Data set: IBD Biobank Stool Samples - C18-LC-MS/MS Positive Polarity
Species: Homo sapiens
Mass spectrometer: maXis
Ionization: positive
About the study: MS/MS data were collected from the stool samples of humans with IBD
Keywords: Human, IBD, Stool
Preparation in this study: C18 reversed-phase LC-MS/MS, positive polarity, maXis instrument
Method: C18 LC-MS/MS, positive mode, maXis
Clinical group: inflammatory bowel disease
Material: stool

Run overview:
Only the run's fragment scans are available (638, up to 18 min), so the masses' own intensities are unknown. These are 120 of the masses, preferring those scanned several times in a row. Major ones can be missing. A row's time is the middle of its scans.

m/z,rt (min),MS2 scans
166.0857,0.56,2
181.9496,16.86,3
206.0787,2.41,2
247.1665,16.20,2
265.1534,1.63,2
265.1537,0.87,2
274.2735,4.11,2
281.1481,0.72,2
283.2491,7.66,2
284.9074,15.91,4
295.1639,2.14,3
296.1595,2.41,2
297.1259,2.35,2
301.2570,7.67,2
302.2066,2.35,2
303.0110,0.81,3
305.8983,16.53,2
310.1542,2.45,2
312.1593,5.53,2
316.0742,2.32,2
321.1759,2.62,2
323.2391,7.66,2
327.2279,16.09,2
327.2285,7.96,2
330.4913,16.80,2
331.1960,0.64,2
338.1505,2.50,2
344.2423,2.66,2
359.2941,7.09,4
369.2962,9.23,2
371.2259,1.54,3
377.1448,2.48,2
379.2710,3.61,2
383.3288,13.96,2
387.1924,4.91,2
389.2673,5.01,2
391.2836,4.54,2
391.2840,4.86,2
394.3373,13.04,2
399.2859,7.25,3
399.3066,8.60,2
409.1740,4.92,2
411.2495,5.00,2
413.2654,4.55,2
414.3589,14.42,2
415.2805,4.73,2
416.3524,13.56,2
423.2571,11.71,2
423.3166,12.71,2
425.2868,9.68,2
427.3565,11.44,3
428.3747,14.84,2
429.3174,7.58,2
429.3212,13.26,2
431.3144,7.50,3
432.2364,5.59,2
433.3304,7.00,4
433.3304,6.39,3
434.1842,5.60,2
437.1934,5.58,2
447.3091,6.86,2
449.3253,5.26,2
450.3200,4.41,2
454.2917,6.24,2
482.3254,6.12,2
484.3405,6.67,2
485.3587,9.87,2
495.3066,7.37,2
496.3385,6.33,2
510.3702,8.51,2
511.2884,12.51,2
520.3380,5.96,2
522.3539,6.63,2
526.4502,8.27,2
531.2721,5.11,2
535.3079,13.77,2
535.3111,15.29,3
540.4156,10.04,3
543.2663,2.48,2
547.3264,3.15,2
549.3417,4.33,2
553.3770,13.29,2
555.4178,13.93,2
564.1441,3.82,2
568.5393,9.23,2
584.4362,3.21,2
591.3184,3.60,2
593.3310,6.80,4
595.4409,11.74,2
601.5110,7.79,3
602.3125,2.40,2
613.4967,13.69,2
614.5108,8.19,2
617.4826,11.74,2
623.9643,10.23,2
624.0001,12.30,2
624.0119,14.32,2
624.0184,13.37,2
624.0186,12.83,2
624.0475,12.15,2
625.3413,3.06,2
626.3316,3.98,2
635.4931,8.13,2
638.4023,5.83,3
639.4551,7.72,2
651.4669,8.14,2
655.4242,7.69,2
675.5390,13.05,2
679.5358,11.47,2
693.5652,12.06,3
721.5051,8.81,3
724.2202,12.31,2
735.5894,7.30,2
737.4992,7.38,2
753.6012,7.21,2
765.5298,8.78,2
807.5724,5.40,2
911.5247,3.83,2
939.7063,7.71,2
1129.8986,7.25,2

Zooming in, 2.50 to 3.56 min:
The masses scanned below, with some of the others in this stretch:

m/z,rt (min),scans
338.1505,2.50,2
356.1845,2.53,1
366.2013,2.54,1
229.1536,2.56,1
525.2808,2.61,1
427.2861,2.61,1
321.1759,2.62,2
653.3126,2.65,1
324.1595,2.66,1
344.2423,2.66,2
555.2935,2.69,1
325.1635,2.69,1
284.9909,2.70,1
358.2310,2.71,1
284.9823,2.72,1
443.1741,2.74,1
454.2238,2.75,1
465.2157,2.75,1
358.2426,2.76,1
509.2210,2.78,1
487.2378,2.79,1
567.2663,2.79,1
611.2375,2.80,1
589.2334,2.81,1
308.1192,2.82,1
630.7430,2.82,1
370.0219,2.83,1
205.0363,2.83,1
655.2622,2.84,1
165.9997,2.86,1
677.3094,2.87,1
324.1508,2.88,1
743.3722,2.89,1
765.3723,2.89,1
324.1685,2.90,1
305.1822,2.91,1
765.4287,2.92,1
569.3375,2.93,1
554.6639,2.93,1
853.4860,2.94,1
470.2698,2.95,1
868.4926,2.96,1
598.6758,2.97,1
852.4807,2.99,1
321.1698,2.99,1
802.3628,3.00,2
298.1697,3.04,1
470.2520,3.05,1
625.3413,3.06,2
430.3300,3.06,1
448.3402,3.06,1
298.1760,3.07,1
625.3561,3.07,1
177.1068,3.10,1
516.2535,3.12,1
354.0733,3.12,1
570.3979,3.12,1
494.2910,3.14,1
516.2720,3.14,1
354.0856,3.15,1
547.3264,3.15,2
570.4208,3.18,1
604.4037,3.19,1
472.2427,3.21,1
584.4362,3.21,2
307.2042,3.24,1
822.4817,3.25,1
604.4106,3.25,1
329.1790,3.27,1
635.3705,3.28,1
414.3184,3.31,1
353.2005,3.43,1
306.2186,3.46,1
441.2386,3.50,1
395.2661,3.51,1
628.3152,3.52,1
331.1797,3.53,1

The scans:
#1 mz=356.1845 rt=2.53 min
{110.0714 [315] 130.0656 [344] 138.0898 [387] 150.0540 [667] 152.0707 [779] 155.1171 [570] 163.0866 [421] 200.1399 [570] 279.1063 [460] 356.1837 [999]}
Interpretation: Best ion formula, uncertain: C21H26NO4+. Some main peaks are unassigned, so the spectrum may be mixed.

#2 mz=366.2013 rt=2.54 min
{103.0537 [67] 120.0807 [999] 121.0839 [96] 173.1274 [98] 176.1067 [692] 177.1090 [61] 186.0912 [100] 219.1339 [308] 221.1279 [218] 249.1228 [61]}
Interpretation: Assigned product ions: 221.1279 C12H17N2O2+, 219.1339 C9H19N2O4+, 186.0912 C12H12NO+, 176.1067 C11H14NO+, 173.1274 C8H17N2O2+, 120.0807 C8H10N+. [M+H]+ of C18H27N3O5; a weak lead is Phe-Thr-Val, CC(C)C(NC(=O)C(NC(=O)C(N)Cc1ccccc1)C(C)O)C(=O)O or something close to it. Confidence 0.66.

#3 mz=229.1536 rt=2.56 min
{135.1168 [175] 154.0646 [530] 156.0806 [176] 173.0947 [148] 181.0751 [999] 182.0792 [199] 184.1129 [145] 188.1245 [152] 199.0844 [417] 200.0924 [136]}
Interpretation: No confident match or formula.

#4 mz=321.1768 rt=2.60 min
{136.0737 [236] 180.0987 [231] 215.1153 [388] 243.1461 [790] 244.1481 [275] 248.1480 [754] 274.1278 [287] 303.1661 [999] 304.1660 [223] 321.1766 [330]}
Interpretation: Ranked ion formulas (unconfirmed): C12H25N4O6+ 0.48. Precursor loses H2O to 303.1661.

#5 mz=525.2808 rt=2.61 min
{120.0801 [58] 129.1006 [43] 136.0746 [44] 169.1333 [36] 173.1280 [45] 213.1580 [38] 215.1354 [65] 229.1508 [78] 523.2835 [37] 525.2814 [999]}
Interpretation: By mass alone: 120.0801 C8H10N+. Possible markers: 120.0801 (phenylalanine immonium).

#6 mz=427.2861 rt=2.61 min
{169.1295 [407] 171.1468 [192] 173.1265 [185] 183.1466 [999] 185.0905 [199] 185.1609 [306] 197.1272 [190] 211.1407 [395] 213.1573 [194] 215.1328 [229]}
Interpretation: No confident match or formula.

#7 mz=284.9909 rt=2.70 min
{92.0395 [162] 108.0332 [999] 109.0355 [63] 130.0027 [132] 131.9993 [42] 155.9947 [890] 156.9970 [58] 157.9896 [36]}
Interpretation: Ranked ion formulas (unconfirmed): C5H12NaO8P2+ 0.24.

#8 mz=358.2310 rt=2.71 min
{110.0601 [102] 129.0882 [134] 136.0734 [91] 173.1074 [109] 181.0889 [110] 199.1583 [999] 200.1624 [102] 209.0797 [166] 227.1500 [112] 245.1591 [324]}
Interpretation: By mass alone: 110.0601 C6H8NO+.

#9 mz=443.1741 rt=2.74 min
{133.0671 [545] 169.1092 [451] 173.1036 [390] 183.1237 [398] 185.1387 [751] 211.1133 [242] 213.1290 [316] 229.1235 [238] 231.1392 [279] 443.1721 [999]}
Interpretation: Ranked ion formulas (unconfirmed): C22H27N4O4S+ 0.23.

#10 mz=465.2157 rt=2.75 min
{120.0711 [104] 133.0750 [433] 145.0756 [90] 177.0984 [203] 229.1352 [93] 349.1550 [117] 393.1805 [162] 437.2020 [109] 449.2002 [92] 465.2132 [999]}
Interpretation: By mass alone: 145.0756 C9H9N2+, 133.0750 C8H9N2+.

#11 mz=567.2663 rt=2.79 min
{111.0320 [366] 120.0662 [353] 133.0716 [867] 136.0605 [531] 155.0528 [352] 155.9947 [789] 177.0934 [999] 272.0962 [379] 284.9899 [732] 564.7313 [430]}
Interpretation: By mass alone: 120.0662 C4H10NO3+.

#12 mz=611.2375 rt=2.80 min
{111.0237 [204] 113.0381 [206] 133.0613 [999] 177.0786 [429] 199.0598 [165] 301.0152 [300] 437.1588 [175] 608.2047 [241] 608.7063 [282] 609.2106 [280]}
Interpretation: By mass alone: 113.0381 C9H5+.

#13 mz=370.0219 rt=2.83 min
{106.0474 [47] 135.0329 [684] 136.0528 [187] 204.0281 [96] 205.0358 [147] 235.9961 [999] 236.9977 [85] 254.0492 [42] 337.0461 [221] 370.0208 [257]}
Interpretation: Not annotated.

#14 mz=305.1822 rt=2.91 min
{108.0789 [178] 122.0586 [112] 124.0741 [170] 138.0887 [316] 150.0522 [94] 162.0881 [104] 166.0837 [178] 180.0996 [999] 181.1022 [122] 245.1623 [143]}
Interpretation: Precursor loses C2H4O2 to 245.1623.

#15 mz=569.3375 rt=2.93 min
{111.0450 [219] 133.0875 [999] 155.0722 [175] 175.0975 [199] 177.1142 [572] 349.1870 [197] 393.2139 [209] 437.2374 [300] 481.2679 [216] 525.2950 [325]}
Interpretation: Not annotated.

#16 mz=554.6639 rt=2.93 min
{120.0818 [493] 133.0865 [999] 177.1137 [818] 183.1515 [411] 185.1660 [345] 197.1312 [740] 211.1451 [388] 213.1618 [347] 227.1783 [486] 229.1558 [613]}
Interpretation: By mass alone: 133.0865 C6H13O3+. Possible markers: 133.0865 (polyethylene glycol unit).

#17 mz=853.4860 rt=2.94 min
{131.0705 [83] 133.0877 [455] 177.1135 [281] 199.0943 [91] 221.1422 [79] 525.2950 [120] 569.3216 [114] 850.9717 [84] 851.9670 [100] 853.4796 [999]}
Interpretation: By mass alone: 131.0705 C6H11O3+.

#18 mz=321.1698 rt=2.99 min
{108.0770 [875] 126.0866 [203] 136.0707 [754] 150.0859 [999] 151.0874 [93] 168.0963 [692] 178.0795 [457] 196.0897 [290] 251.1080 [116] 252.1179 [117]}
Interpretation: Best ion formula, uncertain: C18H25O5+. The call may need more than this one scan. Some main peaks are unassigned, so the spectrum may be mixed.

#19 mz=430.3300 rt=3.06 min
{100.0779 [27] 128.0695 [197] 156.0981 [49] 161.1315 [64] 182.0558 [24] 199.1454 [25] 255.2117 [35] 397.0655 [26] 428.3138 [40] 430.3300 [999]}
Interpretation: Ion formula C27H44NO3+; adduct and structure open.

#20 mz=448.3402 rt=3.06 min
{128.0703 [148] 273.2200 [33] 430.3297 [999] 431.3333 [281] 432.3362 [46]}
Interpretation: Fragments: 430.3297 C27H44NO3+, 128.0703 C6H10NO2+. Ion formula C27H46NO4+; adduct and structure open. Confidence 1.00. Likely class: Steroids and steroid derivatives.

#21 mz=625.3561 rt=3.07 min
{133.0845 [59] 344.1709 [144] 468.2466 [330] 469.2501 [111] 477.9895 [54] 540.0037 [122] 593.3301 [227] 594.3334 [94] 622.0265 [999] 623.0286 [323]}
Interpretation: Ion formula C34H49N4O7+; adduct and structure open. This scan alone may not settle the call. Some main peaks are unassigned, so the spectrum may be mixed.

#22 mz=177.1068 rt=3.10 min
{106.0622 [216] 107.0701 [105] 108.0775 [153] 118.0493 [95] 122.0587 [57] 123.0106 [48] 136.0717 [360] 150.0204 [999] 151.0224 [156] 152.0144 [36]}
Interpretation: Unknown.

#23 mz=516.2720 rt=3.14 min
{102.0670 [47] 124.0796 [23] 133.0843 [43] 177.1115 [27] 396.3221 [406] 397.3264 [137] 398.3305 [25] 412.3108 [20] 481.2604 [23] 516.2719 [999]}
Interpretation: Ion C27H43NNaO5S+, likely [M+Na]+ of C27H43NO5S; structure open. This ion alone may not settle the call. Confidence 0.74.

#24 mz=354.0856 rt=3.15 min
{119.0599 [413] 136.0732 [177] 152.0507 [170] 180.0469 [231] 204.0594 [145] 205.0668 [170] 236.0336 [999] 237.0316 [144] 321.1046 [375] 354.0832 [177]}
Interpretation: Ion C16H15F3N3OS+, likely [M+H]+ of C16H14F3N3OS; structure open. Confidence 0.89. Likely class: Benzimidazoles.
Ranked candidates for C16H14F3N3OS [M+H]+:
0.47 Cc1c(OCC(F)(F)F)ccnc1CSc1nc2ccccc2[nH]1
0.53 other

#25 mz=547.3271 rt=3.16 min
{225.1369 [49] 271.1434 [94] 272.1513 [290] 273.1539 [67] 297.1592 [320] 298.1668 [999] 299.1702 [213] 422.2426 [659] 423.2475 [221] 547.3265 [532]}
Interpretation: Best ion formula, uncertain: C32H43N4O4+. This scan alone may not settle the call. Confidence 0.67.

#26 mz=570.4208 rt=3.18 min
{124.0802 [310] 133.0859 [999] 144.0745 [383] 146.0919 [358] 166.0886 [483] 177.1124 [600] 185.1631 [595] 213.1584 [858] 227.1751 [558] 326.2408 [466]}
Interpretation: By mass alone: 146.0919 C5H12N3O2+, 133.0859 C6H13O3+. Possible markers: 133.0859 (polyethylene glycol unit).

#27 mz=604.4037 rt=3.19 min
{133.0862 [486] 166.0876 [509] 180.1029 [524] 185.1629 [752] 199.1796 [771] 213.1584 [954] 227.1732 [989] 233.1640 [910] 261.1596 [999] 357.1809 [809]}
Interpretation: Best ion formula, uncertain: C32H54N5O6+. Confidence 0.59.

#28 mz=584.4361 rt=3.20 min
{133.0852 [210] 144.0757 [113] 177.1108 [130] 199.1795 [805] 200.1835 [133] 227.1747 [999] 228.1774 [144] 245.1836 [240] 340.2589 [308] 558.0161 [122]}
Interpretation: Ion C30H58N5O6+, likely [M+H]+ of C30H57N5O6; structure open. Confidence 0.96.
Ranked candidates for C30H57N5O6 [M+H]+:
0.33 CC(C)CC(N)C(=O)NC(CC(C)C)C(=O)NC(CC(C)C)C(=O)NC(CC(C)C)C(=O)NC(CC(C)C)C(=O)O
0.03 CCC(C)C(NC(=O)C(CC(C)C)NC(=O)C(NC(=O)C(CC(C)C)NC(=O)C(N)CC(C)C)C(C)CC)C(=O)O
0.64 other

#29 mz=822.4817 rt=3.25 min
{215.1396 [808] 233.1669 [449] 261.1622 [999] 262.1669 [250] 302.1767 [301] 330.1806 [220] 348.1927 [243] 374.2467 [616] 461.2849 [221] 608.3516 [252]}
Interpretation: No confident match or formula.

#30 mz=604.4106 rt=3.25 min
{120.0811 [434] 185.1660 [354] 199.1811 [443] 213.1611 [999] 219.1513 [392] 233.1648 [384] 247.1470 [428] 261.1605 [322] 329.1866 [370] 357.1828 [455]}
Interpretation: By mass alone: 120.0811 C8H10N+. Possible markers: 120.0811 (phenylalanine immonium).

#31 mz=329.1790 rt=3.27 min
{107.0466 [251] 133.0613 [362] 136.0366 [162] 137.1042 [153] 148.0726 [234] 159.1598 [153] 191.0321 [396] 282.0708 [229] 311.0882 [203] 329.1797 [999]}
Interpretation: By mass alone: 159.1598 C7H19N4+.

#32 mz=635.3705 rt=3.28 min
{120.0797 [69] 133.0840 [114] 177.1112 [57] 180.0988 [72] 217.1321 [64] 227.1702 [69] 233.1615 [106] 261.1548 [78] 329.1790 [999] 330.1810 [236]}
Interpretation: By mass alone: 120.0797 C8H10N+.

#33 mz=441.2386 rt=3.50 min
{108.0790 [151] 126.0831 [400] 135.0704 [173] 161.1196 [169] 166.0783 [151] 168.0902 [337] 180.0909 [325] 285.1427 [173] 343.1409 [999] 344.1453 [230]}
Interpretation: Unassigned.

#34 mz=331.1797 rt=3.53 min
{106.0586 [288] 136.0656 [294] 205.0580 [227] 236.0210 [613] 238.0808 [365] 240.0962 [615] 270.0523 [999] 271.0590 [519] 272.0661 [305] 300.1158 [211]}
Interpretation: Not annotated.

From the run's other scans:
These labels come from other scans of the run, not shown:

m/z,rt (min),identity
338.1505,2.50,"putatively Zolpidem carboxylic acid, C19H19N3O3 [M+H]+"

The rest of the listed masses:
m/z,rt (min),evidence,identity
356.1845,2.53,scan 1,tentatively C21H26NO4+ (the spectrum may be mixed)
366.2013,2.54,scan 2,"tentatively Phe-Thr-Val or an isomer, C18H27N3O5 [M+H]+"
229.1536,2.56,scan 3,unknown
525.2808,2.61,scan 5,unknown
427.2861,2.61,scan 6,unknown
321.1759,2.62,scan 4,unknown
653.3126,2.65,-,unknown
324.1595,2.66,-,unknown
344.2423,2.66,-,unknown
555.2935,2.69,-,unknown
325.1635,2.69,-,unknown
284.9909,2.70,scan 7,unknown
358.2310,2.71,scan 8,unknown
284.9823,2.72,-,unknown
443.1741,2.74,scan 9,unknown
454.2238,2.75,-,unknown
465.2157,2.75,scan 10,unknown
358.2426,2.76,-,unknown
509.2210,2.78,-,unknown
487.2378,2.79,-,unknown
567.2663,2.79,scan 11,unknown
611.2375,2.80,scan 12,unknown
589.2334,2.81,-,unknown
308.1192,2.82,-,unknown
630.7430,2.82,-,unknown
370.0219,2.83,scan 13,unknown
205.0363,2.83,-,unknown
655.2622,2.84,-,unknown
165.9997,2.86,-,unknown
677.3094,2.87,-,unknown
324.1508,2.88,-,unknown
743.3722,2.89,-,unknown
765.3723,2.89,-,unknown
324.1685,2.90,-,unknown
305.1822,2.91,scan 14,unknown
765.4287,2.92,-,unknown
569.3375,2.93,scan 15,unknown
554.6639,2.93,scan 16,unknown
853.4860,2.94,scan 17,unknown
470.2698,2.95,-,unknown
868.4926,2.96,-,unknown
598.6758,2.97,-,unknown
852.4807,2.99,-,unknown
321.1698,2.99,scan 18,tentatively C18H25O5+ (the spectrum may be mixed)
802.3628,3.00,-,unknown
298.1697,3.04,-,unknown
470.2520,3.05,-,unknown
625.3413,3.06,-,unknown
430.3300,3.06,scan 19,probably C27H44NO3+
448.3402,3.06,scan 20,C27H46NO4+
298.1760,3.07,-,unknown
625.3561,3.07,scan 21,probably C34H49N4O7+ (the spectrum may be mixed)
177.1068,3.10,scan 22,unknown
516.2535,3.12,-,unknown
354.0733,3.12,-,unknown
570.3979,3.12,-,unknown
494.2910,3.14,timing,probably [M+H]+ of the molecule that gives 516.2720 (C27H43NO5S)
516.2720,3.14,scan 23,probably C27H43NO5S [M+Na]+
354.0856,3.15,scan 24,probably C16H14F3N3OS [M+H]+
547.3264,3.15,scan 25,tentatively C32H43N4O4+
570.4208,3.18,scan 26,unknown
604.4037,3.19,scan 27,tentatively C32H54N5O6+
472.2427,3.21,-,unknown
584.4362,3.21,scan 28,probably C30H57N5O6 [M+H]+
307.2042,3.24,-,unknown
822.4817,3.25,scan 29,unknown
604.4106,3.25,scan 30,unknown
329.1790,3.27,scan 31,unknown
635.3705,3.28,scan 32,unknown
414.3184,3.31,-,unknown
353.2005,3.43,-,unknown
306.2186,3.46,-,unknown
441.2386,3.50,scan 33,unknown
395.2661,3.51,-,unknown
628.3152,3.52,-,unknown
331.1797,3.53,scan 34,unknown

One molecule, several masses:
- At 3.14 min, 2 masses probably come from one molecule, C27H43NO5S: 516.2720 [M+Na]+ and 494.2910 [M+H]+.